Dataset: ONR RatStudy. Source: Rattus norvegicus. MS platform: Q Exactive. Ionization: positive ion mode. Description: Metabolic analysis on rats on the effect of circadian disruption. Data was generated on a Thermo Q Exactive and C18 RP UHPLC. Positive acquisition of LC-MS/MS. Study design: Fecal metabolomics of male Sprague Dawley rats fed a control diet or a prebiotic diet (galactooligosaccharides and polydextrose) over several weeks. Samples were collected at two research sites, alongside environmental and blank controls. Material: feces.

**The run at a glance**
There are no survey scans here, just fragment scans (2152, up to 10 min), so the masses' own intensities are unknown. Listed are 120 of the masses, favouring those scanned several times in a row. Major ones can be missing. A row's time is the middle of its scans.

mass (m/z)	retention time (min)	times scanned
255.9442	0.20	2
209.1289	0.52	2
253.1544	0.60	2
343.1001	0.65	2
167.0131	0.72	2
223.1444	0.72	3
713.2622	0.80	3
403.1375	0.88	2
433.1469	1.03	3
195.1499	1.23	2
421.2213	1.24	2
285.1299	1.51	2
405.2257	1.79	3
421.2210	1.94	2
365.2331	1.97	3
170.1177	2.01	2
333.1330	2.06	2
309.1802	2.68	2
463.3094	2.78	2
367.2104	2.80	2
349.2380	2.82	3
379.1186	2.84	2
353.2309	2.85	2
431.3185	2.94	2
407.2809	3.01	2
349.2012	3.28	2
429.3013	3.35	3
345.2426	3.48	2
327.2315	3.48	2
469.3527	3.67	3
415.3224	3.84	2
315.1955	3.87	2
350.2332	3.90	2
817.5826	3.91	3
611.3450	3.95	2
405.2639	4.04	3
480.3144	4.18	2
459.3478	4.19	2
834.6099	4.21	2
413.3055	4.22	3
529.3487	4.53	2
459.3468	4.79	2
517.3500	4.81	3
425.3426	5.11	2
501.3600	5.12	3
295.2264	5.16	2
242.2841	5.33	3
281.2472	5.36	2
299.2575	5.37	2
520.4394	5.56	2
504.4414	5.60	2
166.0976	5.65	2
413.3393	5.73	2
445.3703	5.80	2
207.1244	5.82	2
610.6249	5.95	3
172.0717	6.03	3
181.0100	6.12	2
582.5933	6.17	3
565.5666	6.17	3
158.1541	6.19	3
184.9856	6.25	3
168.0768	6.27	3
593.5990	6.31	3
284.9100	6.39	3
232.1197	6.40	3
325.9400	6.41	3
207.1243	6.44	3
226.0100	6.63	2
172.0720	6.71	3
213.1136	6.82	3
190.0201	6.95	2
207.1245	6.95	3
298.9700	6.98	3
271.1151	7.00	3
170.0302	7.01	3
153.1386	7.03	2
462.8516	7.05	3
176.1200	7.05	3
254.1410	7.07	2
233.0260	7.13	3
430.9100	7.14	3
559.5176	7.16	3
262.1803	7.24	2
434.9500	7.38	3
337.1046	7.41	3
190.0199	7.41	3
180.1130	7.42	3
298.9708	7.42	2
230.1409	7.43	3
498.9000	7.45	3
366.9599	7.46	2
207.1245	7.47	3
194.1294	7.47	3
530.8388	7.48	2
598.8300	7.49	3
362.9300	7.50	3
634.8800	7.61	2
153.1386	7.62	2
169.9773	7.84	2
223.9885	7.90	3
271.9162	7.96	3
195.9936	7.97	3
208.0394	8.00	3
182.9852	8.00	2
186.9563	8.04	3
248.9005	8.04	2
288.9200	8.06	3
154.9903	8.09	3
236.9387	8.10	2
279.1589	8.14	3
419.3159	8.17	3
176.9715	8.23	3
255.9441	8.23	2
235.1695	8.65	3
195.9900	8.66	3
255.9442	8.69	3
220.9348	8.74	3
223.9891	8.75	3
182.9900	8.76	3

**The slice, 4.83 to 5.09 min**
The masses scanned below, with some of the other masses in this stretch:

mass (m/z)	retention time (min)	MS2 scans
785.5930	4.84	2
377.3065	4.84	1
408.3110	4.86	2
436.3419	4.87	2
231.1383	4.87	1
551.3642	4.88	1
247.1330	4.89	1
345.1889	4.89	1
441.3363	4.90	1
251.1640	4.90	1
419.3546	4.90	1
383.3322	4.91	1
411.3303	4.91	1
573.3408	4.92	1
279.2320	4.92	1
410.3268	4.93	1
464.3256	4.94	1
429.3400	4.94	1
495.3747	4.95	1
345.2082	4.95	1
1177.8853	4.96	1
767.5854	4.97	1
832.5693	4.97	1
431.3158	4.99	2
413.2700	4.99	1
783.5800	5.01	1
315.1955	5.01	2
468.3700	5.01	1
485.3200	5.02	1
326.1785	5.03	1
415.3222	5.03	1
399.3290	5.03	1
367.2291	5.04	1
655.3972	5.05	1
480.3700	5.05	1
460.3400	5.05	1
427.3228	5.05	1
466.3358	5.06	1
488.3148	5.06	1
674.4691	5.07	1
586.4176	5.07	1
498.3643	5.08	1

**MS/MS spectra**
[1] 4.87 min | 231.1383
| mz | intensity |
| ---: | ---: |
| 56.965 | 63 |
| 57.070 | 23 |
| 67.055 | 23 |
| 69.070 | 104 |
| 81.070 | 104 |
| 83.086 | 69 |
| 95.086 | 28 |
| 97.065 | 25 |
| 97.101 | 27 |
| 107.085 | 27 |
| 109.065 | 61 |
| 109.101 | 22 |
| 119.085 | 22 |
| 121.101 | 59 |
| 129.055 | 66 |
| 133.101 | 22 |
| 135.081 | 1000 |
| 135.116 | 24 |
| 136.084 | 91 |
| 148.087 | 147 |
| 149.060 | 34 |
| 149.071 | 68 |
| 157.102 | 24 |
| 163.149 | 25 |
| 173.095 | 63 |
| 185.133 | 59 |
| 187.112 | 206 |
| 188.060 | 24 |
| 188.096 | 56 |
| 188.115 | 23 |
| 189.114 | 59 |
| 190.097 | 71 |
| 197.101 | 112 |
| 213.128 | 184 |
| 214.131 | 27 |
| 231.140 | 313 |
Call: Composition C15H19O2+; not identified further.
Fragment ions: 231.140 C15H19O2+ (precursor); 213.128 C15H17O+ (H2O lost); 187.112 C13H15O+ (C2H4O lost); 185.133 C14H17+ (CH2O2 lost); 173.095 C12H13O+ (C3H6O lost); 135.081 C9H11O+ (C6H8O lost); 121.101 C9H13+ (C6H6O2 lost); 109.065 C7H9O+ (C8H10O lost); 83.086 C6H11+ (C9H8O2 lost); 81.070 C6H9+ (C9H10O2 lost); 69.070 C5H9+ (C10H10O2 lost)

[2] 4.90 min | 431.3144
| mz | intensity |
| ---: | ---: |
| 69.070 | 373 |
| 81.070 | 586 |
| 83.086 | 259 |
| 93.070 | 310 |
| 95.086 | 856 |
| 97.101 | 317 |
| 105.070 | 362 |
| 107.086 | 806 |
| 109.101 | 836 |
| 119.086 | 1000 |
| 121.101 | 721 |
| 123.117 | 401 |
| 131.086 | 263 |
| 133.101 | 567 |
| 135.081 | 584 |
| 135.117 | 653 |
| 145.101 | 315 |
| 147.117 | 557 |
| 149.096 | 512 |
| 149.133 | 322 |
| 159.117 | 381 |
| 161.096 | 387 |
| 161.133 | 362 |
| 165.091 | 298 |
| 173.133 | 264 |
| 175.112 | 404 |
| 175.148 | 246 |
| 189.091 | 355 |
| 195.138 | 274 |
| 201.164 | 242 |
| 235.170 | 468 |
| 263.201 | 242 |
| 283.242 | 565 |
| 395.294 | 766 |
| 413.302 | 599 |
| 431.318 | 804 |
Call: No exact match. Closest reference: Methyl glycyrrhetinate, COC(=O)C1(C)CCC2(C)CCC3(C)C(=CC(=O)C4C5(C)CCC(O)C(C)(C)C5CCC43C)C2C1 ([M+H]+ 485.3625), shifted by -54.0470 (-C4H6). (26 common, 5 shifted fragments) Formula C27H42O4, [M+H]+. The scaffold is a hypothesis.
Fragment ions: 431.318 C27H43O4+ (precursor); 235.170 C15H23O2+ (C12H20O2 lost); 175.148 C13H19+; 175.112 C12H15O+; 173.133 C13H17+; 161.133 C12H17+; 161.096 C11H13O+; 159.117 C12H15+; 149.133 C11H17+; 149.096 C10H13O+; 147.117 C11H15+; 145.101 C11H13+; 135.117 C10H15+; 135.081 C9H11O+; 133.101 C10H13+; 131.086 C10H11+; 123.117 C9H15+; 121.101 C9H13+; 119.086 C9H11+; 109.101 C8H13+; 107.086 C8H11+; 105.070 C8H9+; 95.086 C7H11+; 93.070 C7H9+; 83.086 C6H11+; 81.070 C6H9+; 69.070 C5H9+

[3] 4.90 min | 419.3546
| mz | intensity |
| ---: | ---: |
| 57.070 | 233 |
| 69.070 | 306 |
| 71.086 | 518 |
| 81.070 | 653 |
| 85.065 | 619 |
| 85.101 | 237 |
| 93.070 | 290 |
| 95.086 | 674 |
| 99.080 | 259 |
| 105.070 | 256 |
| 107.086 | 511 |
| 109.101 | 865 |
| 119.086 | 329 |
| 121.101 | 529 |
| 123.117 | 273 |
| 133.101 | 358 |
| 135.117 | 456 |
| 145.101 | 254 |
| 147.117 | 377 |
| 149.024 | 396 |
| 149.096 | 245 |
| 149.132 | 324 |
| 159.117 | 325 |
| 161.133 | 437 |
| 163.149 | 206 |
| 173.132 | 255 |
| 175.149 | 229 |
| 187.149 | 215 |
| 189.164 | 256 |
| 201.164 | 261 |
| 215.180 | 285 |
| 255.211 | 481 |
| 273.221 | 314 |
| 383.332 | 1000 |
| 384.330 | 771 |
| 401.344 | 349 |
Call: Composition C27H47O3+; not identified further. This ion alone may not settle the call.
Fragment ions: 401.344 C27H45O2+ (H2O lost); 383.332 C27H43O+ (2 H2O lost); 273.221 C19H29O+ (C8H18O2 lost); 215.180 C16H23+; 201.164 C15H21+; 189.164 C14H21+; 187.149 C14H19+; 175.149 C13H19+; 173.132 C13H17+; 163.149 C12H19+; 161.133 C12H17+; 159.117 C12H15+; 149.132 C11H17+; 149.096 C10H13O+; 147.117 C11H15+; 145.101 C11H13+; 135.117 C10H15+; 133.101 C10H13+; 123.117 C9H15+; 121.101 C9H13+; 119.086 C9H11+; 109.101 C8H13+; 107.086 C8H11+; 105.070 C8H9+; 99.080 C6H11O+; 95.086 C7H11+; 93.070 C7H9+; 85.101 C6H13+; 85.065 C5H9O+; 81.070 C6H9+; 71.086 C5H11+; 69.070 C5H9+; 57.070 C4H9+

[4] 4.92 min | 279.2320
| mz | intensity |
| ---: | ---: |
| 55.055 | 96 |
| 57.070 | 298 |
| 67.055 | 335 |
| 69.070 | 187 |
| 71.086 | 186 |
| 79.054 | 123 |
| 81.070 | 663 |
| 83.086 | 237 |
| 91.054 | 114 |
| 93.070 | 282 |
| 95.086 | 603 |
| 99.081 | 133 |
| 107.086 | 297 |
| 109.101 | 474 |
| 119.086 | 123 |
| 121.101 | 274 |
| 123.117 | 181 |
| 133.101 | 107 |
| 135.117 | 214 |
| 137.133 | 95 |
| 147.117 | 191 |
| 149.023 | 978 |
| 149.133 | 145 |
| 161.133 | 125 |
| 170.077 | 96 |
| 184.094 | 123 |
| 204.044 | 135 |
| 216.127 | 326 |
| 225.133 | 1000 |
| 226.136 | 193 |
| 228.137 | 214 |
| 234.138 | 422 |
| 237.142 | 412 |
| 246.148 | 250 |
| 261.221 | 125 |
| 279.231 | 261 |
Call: Composition C18H31O2+; not identified further.
Fragment ions: 279.231 C18H31O2+ (precursor); 261.221 C18H29O+ (H2O lost); 161.133 C12H17+ (C6H14O2 lost); 149.133 C11H17+ (C7H14O2 lost); 147.117 C11H15+ (C7H16O2 lost); 137.133 C10H17+ (C8H14O2 lost); 135.117 C10H15+ (C8H16O2 lost); 133.101 C10H13+ (C8H18O2 lost); 123.117 C9H15+ (C9H16O2 lost); 121.101 C9H13+ (C9H18O2 lost); 119.086 C9H11+ (C9H20O2 lost); 109.101 C8H13+ (C10H18O2 lost); 107.086 C8H11+ (C10H20O2 lost); 99.081 C6H11O+ (C12H20O lost); 95.086 C7H11+ (C11H20O2 lost); 93.070 C7H9+ (C11H22O2 lost); 91.054 C7H7+ (C11H24O2 lost); 83.086 C6H11+ (C12H20O2 lost); 81.070 C6H9+ (C12H22O2 lost); 79.054 C6H7+; 71.086 C5H11+; 69.070 C5H9+; 67.055 C5H7+; 57.070 C4H9+; 55.055 C4H7+

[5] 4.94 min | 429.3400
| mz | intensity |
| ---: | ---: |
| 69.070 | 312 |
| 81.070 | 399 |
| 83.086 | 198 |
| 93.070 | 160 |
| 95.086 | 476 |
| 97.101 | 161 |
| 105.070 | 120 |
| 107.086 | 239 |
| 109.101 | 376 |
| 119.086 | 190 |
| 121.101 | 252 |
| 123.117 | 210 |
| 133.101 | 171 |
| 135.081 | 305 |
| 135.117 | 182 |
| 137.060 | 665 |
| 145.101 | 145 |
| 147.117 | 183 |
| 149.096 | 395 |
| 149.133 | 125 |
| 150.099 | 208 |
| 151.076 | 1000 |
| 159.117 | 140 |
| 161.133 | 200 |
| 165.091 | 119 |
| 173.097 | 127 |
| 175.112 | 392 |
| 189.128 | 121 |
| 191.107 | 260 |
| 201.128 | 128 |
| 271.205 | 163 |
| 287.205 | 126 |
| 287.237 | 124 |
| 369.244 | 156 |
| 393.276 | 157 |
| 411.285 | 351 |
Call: Small ions: 161.133 C12H17+, 159.117 C12H15+, 149.133 C11H17+, 147.117 C11H15+, 145.101 C11H13+, 135.117 C10H15+, 133.101 C10H13+, 123.117 C9H15+, 121.101 C9H13+, 119.086 C9H11+, 109.101 C8H13+, 107.086 C8H11+, 105.070 C8H9+, 97.101 C7H13+, 95.086 C7H11+, 93.070 C7H9+, 83.086 C6H11+, 81.070 C6H9+, 69.070 C5H9+. Formula candidates: C25H49O3S+, score 0.23. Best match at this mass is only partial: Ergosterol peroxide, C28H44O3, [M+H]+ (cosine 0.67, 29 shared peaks).

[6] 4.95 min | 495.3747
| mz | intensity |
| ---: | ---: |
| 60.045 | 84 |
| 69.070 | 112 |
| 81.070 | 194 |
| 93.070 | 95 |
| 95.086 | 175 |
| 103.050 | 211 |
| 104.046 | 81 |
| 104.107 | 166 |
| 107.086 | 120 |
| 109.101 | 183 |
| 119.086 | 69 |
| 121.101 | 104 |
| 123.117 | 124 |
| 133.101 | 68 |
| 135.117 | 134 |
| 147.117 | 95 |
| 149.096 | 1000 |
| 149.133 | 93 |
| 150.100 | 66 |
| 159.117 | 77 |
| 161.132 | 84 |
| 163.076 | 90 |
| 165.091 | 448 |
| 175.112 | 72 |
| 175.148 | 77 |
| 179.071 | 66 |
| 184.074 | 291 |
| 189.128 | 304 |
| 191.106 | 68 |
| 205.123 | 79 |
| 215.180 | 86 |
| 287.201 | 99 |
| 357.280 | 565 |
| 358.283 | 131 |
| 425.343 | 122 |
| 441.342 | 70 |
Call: Small ions: 161.132 C12H17+, 159.117 C12H15+, 149.133 C11H17+, 147.117 C11H15+, 135.117 C10H15+, 133.101 C10H13+, 123.117 C9H15+, 121.101 C9H13+, 119.086 C9H11+, 109.101 C8H13+, 107.086 C8H11+, 104.107 C5H14NO+, 95.086 C7H11+, 93.070 C7H9+, 81.070 C6H9+, 69.070 C5H9+, 60.045 C2H6NO+.

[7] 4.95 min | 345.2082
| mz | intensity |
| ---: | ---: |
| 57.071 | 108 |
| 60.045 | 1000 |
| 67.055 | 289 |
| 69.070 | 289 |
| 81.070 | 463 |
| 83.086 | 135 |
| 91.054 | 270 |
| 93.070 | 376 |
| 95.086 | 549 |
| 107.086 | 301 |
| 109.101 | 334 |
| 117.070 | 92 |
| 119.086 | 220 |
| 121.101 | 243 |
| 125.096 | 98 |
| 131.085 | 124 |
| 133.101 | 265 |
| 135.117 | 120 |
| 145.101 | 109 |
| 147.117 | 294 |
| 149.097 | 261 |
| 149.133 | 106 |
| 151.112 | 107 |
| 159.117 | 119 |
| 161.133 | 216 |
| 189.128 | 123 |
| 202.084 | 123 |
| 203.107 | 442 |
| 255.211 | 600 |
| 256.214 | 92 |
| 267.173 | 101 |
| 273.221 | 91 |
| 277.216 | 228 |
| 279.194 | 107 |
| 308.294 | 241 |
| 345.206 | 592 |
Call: Best ion formula, uncertain: C21H29O4+.
Fragment ions: 345.206 C21H29O4+ (precursor); 279.194 C17H27O3+ (C4H2O lost); 273.221 C19H29O+ (C2O3 lost); 267.173 C19H23O+ (C2H6O3 lost); 255.211 C19H27+ (C2H2O4 lost); 203.107 C13H15O2+ (C8H14O2 lost); 189.128 C13H17O+ (C8H12O3 lost); 161.133 C12H17+ (C9H12O4 lost); 159.117 C12H15+ (C9H14O4 lost); 151.112 C10H15O+ (C11H14O3 lost); 149.133 C11H17+ (C10H12O4 lost); 149.097 C10H13O+ (C11H16O3 lost); 147.117 C11H15+ (C10H14O4 lost); 145.101 C11H13+; 135.117 C10H15+; 133.101 C10H13+; 131.085 C10H11+; 125.096 C8H13O+; 121.101 C9H13+; 119.086 C9H11+; 117.070 C9H9+; 109.101 C8H13+; 107.086 C8H11+; 95.086 C7H11+; 93.070 C7H9+; 91.054 C7H7+; 83.086 C6H11+; 81.070 C6H9+; 69.070 C5H9+; 67.055 C5H7+; 57.071 C4H9+

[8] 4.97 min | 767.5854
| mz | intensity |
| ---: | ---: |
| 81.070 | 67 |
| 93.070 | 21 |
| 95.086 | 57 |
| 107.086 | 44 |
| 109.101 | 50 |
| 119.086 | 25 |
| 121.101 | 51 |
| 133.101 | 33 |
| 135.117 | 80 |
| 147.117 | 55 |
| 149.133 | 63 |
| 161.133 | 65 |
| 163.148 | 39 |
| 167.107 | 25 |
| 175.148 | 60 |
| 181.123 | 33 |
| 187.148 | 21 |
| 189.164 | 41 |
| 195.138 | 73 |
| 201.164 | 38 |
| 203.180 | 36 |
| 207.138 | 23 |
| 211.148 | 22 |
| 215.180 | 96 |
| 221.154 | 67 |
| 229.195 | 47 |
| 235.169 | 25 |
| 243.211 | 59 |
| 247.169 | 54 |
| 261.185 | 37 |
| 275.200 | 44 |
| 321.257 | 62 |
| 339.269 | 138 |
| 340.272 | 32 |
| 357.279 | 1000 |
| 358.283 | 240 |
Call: Tentatively CC(CCC(=O)OC1CCC2(C)C(CCC3C2CC(O)C2(C)C(C(C)CCC(=O)O)CCC32)C1)C1CCC2C3CCC4CC(O)CCC4(C)C3CC(O)C12C or a related isomer (C48H78O7, [M+H]+). Class: Steroids and steroid derivatives.
Fragment ions: 357.279 C24H37O2+; 339.269 C24H35O+; 321.257 C24H33+; 275.200 C18H27O2+; 247.169 C16H23O2+; 243.211 C18H27+; 229.195 C17H25+; 221.154 C14H21O2+; 215.180 C16H23+; 195.138 C12H19O2+; 189.164 C14H21+; 175.148 C13H19+; 161.133 C12H17+; 149.133 C11H17+; 147.117 C11H15+; 135.117 C10H15+; 121.101 C9H13+; 109.101 C8H13+; 107.086 C8H11+; 95.086 C7H11+; 81.070 C6H9+

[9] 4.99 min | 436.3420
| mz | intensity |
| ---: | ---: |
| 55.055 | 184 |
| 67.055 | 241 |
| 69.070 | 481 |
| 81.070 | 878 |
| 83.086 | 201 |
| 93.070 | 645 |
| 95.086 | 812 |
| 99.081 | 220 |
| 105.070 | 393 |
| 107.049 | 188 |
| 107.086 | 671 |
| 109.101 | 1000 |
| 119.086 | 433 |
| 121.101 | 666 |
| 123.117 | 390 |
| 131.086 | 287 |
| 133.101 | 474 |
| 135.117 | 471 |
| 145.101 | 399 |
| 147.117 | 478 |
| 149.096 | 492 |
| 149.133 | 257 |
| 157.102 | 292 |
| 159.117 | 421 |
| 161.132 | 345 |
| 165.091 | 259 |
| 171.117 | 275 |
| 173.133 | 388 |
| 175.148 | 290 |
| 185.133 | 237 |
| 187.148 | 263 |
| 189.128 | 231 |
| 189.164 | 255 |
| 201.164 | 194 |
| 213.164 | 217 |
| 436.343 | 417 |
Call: Formula candidates: C26H46NO4+, score 0.80. The first would be C26H45NO4 as [M+H]+. If C26H46NO4+: fragment formulas: 213.164 C16H21+, 201.164 C15H21+, 189.164 C14H21+, 189.128 C13H17O+, 187.148 C14H19+, 185.133 C14H17+, 175.148 C13H19+, 173.133 C13H17+, 171.117 C13H15+, 165.091 C10H13O2+, 161.132 C12H17+, 159.117 C12H15+, 157.102 C12H13+, 149.133 C11H17+, 149.096 C10H13O+, 147.117 C11H15+, 145.101 C11H13+, 135.117 C10H15+, 133.101 C10H13+, 131.086 C10H11+, 123.117 C9H15+, 121.101 C9H13+, 119.086 C9H11+, 109.101 C8H13+, 107.086 C8H11+, 107.049 C7H7O+, 105.070 C8H9+, 99.081 C6H11O+, 95.086 C7H11+, 93.070 C7H9+, 83.086 C6H11+, 81.070 C6H9+, 69.070 C5H9+, 67.055 C5H7+, 55.055 C4H7+.

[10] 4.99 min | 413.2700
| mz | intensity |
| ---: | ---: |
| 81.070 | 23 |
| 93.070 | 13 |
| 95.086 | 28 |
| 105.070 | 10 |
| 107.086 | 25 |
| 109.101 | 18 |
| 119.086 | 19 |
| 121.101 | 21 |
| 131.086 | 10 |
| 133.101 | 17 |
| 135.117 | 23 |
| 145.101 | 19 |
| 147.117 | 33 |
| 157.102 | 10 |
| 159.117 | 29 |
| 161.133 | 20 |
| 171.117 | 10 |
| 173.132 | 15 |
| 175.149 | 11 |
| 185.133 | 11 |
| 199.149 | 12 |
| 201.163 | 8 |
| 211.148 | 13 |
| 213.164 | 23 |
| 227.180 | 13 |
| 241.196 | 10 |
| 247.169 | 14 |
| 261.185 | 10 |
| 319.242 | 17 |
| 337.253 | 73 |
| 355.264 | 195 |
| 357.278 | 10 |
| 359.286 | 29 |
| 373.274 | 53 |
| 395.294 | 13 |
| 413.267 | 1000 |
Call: Formula C26H36O4 ([M+H]+), rings plus double bonds: 9. No structure assigned.
Fragment ions: 413.267 C26H37O4+ (precursor); 357.278 C24H37O2+ (C2O2 lost); 355.264 C24H35O2+ (C2H2O2 lost); 337.253 C24H33O+ (C2H4O3 lost); 319.242 C24H31+ (C2H6O4 lost); 261.185 C17H25O2+ (C9H12O2 lost); 247.169 C16H23O2+ (C10H14O2 lost); 241.196 C18H25+ (C8H12O4 lost); 227.180 C17H23+ (C9H14O4 lost); 213.164 C16H21+; 211.148 C16H19+; 201.163 C15H21+; 199.149 C15H19+; 185.133 C14H17+; 175.149 C13H19+; 173.132 C13H17+; 171.117 C13H15+; 161.133 C12H17+; 159.117 C12H15+; 157.102 C12H13+; 147.117 C11H15+; 145.101 C11H13+; 135.117 C10H15+; 133.101 C10H13+; 131.086 C10H11+; 121.101 C9H13+; 119.086 C9H11+; 109.101 C8H13+; 107.086 C8H11+; 105.070 C8H9+; 95.086 C7H11+; 93.070 C7H9+; 81.070 C6H9+

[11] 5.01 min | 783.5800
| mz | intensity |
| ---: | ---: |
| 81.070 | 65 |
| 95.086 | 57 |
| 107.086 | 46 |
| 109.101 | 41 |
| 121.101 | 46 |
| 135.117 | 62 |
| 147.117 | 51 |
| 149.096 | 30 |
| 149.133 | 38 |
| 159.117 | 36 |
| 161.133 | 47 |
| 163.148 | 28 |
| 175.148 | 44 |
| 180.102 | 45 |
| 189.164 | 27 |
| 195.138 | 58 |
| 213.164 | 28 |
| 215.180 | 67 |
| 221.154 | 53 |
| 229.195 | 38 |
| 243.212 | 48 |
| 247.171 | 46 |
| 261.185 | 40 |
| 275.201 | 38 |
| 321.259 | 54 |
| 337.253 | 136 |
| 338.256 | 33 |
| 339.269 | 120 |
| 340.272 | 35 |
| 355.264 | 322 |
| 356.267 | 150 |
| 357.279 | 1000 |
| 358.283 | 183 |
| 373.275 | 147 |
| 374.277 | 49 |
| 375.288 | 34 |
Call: Tentatively CC(CCC(=O)O)C1CCC2C3C(O)CC4CC(OC(=O)CCC(C)C5CCC6C7C(O)CC8CC(O)CCC8(C)C7CC(O)C56C)CCC4(C)C3CCC12C or a related isomer (C48H78O8, [M+H]+).
Possible structures for C48H78O8 [M+H]+ (probability): CC(CCC(=O)O)C1CCC2C3C(O)CC4CC(OC(=O)CCC(C)C5CCC6C7C(O)CC8CC(O)CCC8(C)C7CC(O)C56C)CCC4(C)C3CCC12C (0.38); CC(CCC(=O)OC1CCC2(C)C(C1)CC(O)C1C2CC(O)C2(C)C(C(C)CCC(=O)O)CCC12)C1CCC2C3CCC4CC(O)CCC4(C)C3CC(O)C12C (0.10); CC(CCC(=O)OC1CCC2(C)C(C1)CC(O)C1C2CC(O)C2(C)C(C(C)CCC(=O)O)CCC12)C1CCC2C3C(O)CC4CC(O)CCC4(C)C3CCC12C (0.07); other (0.45)
Fragment ions: 373.275 C24H37O3+; 357.279 C24H37O2+; 355.264 C24H35O2+; 339.269 C24H35O+; 337.253 C24H33O+; 321.259 C24H33+; 261.185 C17H25O2+; 247.171 C16H23O2+; 243.212 C18H27+; 221.154 C14H21O2+; 215.180 C16H23+; 195.138 C12H19O2+; 175.148 C13H19+; 161.133 C12H17+; 147.117 C11H15+; 135.117 C10H15+; 121.101 C9H13+; 109.101 C8H13+; 107.086 C8H11+; 95.086 C7H11+; 81.070 C6H9+

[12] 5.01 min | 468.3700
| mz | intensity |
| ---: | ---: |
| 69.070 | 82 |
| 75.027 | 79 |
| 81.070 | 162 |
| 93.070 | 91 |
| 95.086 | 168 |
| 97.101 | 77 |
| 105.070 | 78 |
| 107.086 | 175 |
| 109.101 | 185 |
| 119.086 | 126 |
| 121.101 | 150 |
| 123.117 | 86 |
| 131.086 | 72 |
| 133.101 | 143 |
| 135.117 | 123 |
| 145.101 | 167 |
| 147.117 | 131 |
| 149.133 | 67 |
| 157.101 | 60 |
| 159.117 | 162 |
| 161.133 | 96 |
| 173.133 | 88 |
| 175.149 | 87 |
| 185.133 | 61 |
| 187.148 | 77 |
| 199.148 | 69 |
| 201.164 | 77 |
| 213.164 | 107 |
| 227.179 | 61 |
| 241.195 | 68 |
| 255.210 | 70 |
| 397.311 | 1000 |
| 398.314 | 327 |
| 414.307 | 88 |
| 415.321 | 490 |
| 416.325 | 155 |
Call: [M+NH4]+ of C27H46O5, probably trihydroxycholestanoic acid, CC(CCCC(C)C1CCC2C3C(O)CC4CC(O)CCC4(C)C3CC(O)C12C)C(=O)O. Class: Steroids and steroid derivatives.
Possible structures for C27H46O5 [M+NH4]+ (probability): trihydroxycholestanoic acid, CC(CCCC(C)C1CCC2C3C(O)CC4CC(O)CCC4(C)C3CC(O)C12C)C(=O)O (0.76); CC(CCCC(C)C1CC(O)C2C3C(O)CC4CC(O)CCC4(C)C3CCC12C)C(=O)O (0.03); other (0.21)
Fragment ions: 415.321 C27H43O3+ (2 H2O + NH3 lost); 397.311 C27H41O2+; 255.210 C19H27+; 241.195 C18H25+; 227.179 C17H23+; 213.164 C16H21+; 201.164 C15H21+; 199.148 C15H19+; 187.148 C14H19+; 185.133 C14H17+; 175.149 C13H19+; 173.133 C13H17+; 161.133 C12H17+; 159.117 C12H15+; 157.101 C12H13+; 149.133 C11H17+; 147.117 C11H15+; 145.101 C11H13+; 135.117 C10H15+; 133.101 C10H13+; 131.086 C10H11+; 123.117 C9H15+; 121.101 C9H13+; 119.086 C9H11+; 109.101 C8H13+; 107.086 C8H11+; 105.070 C8H9+; 97.101 C7H13+; 95.086 C7H11+; 93.070 C7H9+; 81.070 C6H9+; 69.070 C5H9+

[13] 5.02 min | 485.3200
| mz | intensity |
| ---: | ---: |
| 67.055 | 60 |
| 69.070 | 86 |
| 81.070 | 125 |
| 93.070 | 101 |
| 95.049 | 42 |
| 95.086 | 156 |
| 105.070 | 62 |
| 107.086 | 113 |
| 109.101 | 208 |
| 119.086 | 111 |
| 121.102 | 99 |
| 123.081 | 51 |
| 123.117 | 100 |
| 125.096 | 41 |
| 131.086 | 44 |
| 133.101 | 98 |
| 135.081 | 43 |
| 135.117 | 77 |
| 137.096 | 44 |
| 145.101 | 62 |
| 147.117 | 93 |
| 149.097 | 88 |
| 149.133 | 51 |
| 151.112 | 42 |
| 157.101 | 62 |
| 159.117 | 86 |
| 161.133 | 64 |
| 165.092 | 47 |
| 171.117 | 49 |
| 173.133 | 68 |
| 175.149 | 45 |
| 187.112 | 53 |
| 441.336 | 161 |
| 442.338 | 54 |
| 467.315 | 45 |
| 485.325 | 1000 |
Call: Best ion formula, uncertain: C28H46NaO5+. This ion alone may not settle the call.
Fragment ions: 485.325 C28H46NaO5+ (precursor); 467.315 C28H44NaO4+ (H2O lost); 441.336 C27H46NaO3+ (CO2 lost); 187.112 C13H15O+; 175.149 C13H19+; 173.133 C13H17+; 171.117 C13H15+; 165.092 C10H13O2+; 161.133 C12H17+; 159.117 C12H15+; 157.101 C12H13+; 151.112 C10H15O+; 149.133 C11H17+; 149.097 C10H13O+; 147.117 C11H15+; 145.101 C11H13+; 137.096 C9H13O+; 135.117 C10H15+; 135.081 C9H11O+; 133.101 C10H13+; 131.086 C10H11+; 125.096 C8H13O+; 123.117 C9H15+; 123.081 C8H11O+; 121.102 C9H13+; 119.086 C9H11+; 109.101 C8H13+; 107.086 C8H11+; 105.070 C8H9+; 95.086 C7H11+; 95.049 C6H7O+; 93.070 C7H9+; 81.070 C6H9+; 69.070 C5H9+; 67.055 C5H7+

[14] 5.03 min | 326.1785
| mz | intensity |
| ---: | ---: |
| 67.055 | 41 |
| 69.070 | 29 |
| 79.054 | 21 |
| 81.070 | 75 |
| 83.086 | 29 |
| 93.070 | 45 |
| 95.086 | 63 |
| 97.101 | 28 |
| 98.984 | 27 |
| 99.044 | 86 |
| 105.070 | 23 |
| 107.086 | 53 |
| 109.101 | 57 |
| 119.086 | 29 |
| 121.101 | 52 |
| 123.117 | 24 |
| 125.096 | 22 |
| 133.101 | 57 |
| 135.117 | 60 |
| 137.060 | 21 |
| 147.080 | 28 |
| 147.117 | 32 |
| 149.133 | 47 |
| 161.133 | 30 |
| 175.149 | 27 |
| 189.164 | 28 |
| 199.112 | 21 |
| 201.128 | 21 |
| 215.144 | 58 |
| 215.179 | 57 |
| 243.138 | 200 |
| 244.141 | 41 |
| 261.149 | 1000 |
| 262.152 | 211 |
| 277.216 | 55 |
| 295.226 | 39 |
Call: Small ions: 135.117 C10H15+, 133.101 C10H13+, 121.101 C9H13+, 109.101 C8H13+, 107.086 C8H11+, 95.086 C7H11+, 81.070 C6H9+. Formula candidates: C17H28NO3S+, score 0.38.

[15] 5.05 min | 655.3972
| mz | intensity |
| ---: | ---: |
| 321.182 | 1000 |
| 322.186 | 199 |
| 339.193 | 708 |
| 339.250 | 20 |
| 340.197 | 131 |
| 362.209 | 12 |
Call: Best ion formula, uncertain: C40H56NaO6+.
Fragment ions: 321.182 C20H26NaO2+

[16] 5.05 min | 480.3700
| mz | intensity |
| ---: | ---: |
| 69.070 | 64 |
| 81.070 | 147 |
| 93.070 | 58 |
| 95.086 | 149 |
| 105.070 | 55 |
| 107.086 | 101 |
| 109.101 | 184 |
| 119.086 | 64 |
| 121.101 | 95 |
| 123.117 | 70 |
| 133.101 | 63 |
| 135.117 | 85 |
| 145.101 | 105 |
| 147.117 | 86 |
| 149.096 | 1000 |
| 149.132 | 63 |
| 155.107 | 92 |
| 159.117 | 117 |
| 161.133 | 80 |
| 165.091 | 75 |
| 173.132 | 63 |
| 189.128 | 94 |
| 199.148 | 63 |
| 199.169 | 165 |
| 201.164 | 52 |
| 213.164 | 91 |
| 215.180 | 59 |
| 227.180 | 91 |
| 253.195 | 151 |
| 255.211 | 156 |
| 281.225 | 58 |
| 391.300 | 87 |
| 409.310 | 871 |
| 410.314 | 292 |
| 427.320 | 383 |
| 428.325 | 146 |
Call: Ion C28H50NO5+, likely [M+NH4]+ of C28H46O5; structure open. This scan alone may not settle the call.
Fragment ions: 427.320 C28H43O3+ (2 H2O + NH3 lost); 409.310 C28H41O2+; 391.300 C28H39O+; 255.211 C19H27+; 253.195 C19H25+; 227.180 C17H23+; 215.180 C16H23+; 213.164 C16H21+; 201.164 C15H21+; 199.169 C12H23O2+; 199.148 C15H19+; 189.128 C13H17O+; 173.132 C13H17+; 165.091 C10H13O2+; 161.133 C12H17+; 159.117 C12H15+; 155.107 C9H15O2+; 149.132 C11H17+; 149.096 C10H13O+; 147.117 C11H15+; 145.101 C11H13+; 135.117 C10H15+; 133.101 C10H13+; 123.117 C9H15+; 121.101 C9H13+; 119.086 C9H11+; 109.101 C8H13+; 107.086 C8H11+; 105.070 C8H9+; 95.086 C7H11+; 93.070 C7H9+; 81.070 C6H9+; 69.070 C5H9+

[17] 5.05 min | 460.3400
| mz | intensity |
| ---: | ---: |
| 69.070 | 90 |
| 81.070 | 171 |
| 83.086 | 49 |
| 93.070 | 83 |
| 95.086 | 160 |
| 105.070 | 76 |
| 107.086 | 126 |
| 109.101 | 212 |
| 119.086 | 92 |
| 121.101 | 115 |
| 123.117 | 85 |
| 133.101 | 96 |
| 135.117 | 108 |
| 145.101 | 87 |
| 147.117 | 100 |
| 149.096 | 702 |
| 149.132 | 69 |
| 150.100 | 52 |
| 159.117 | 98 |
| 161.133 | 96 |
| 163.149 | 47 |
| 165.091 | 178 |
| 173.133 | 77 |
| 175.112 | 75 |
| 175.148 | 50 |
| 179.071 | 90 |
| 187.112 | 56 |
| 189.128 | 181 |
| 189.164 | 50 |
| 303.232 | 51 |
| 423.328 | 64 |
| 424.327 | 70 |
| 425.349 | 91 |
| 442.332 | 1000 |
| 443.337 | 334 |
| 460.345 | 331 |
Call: Composition C28H46NO4+; not identified further.
Fragment ions: 460.345 C28H46NO4+ (precursor); 442.332 C28H44NO3+ (H2O lost); 303.232 C20H31O2+ (C8H15NO2 lost); 189.164 C14H21+; 189.128 C13H17O+; 187.112 C13H15O+; 179.071 C10H11O3+; 175.148 C13H19+; 175.112 C12H15O+; 173.133 C13H17+; 165.091 C10H13O2+; 163.149 C12H19+; 161.133 C12H17+; 159.117 C12H15+; 149.132 C11H17+; 149.096 C10H13O+; 147.117 C11H15+; 145.101 C11H13+; 135.117 C10H15+; 133.101 C10H13+; 123.117 C9H15+; 121.101 C9H13+; 119.086 C9H11+; 109.101 C8H13+; 107.086 C8H11+; 105.070 C8H9+; 95.086 C7H11+; 93.070 C7H9+; 83.086 C6H11+; 81.070 C6H9+; 69.070 C5H9+

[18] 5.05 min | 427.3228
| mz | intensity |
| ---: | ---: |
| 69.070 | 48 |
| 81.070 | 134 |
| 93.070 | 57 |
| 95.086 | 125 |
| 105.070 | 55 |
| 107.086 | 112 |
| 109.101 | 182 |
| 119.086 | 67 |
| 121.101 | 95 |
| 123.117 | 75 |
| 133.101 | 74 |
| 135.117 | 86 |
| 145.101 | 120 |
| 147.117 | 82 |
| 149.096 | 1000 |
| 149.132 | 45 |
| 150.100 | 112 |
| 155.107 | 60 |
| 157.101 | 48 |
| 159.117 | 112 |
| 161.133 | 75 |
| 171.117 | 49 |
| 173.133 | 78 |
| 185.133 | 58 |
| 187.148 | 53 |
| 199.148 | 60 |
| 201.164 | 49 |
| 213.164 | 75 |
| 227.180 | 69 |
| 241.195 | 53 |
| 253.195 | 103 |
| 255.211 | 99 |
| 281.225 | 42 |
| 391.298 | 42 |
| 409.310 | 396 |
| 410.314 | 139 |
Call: Appears at about the same time as scan 16, and the two masses fit one molecule, C28H46O5, as [M+NH4]+ there and [M+H-2H2O]+ here. The ion is then C28H43O3+.
Fragment ions: 409.310 C28H41O2+ (H2O lost); 391.298 C28H39O+ (2 H2O lost); 281.225 C21H29+ (C7H14O3 lost); 255.211 C19H27+ (C9H16O3 lost); 253.195 C19H25+ (C9H18O3 lost); 241.195 C18H25+ (C10H18O3 lost); 227.180 C17H23+; 213.164 C16H21+; 201.164 C15H21+; 199.148 C15H19+; 187.148 C14H19+; 185.133 C14H17+; 173.133 C13H17+; 171.117 C13H15+; 161.133 C12H17+; 159.117 C12H15+; 157.101 C12H13+; 155.107 C9H15O2+; 149.132 C11H17+; 149.096 C10H13O+; 147.117 C11H15+; 145.101 C11H13+; 135.117 C10H15+; 133.101 C10H13+; 123.117 C9H15+; 121.101 C9H13+; 119.086 C9H11+; 109.101 C8H13+; 107.086 C8H11+; 105.070 C8H9+; 95.086 C7H11+; 93.070 C7H9+; 81.070 C6H9+; 69.070 C5H9+

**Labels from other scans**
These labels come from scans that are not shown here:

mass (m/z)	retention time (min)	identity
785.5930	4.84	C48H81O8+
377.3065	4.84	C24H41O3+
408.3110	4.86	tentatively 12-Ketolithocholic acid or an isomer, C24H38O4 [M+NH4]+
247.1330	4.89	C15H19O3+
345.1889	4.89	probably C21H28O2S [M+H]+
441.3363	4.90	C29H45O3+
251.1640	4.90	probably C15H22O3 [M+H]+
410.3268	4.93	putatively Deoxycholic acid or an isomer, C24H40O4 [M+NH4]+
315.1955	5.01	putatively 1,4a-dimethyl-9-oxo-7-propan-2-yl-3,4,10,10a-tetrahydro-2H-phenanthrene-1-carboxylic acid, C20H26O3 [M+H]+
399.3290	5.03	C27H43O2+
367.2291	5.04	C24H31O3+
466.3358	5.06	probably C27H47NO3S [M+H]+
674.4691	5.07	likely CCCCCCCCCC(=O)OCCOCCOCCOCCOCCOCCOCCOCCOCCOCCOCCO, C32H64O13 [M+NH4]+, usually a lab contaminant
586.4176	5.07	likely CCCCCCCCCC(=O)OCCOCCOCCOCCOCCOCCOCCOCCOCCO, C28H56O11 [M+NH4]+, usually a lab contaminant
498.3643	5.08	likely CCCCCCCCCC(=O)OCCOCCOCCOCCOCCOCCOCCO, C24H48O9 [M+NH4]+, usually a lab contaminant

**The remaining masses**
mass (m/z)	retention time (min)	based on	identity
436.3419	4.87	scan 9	unassigned
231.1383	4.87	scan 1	C15H19O2+
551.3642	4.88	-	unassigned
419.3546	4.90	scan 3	probably C27H47O3+
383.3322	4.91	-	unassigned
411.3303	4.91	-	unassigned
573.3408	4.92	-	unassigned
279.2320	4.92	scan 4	C18H31O2+
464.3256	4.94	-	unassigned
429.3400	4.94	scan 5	unassigned
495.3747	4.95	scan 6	unassigned
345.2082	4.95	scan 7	tentatively C21H29O4+
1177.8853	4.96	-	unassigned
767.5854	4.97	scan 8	tentatively CC(CCC(=O)OC1CCC2(C)C(CCC3C2CC(O)C2(C)C(C(C)CCC(=O)O)CCC32)C1)C1CCC2C3CCC4CC(O)CCC4(C)C3CC(O)C12C or an isomer, C48H78O7 [M+H]+
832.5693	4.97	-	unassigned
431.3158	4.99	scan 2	probably C27H42O4 [M+H]+
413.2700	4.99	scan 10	probably C26H36O4 [M+H]+
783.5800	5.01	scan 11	tentatively CC(CCC(=O)O)C1CCC2C3C(O)CC4CC(OC(=O)CCC(C)C5CCC6C7C(O)CC8CC(O)CCC8(C)C7CC(O)C56C)CCC4(C)C3CCC12C or an isomer, C48H78O8 [M+H]+
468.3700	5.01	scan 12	likely trihydroxycholestanoic acid, C27H46O5 [M+NH4]+
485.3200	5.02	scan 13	tentatively C28H46NaO5+
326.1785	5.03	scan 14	unassigned
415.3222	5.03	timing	probably [M+H-2H2O]+ of the molecule that gives 468.3700 (likely trihydroxycholestanoic acid)
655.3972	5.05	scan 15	tentatively C40H56NaO6+
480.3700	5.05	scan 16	probably C28H46O5 [M+NH4]+
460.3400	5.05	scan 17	C28H46NO4+
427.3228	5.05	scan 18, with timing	probably [M+H-2H2O]+ of the molecule that gives 480.3700 (C28H46O5)
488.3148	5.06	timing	probably [M+Na]+ of the molecule that gives 466.3358 (C27H47NO3S)

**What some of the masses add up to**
- At 5.01 min, 2 masses probably come from one molecule, likely trihydroxycholestanoic acid (C27H46O5): 468.3700 [M+NH4]+ and 415.3222 [M+H-2H2O]+.
- At 5.05 min, 2 masses probably come from one molecule, C28H46O5: 480.3700 [M+NH4]+ and 427.3228 [M+H-2H2O]+.
- At 5.06 min, 2 masses probably come from one molecule, C27H47NO3S: 466.3358 [M+H]+ and 488.3148 [M+Na]+.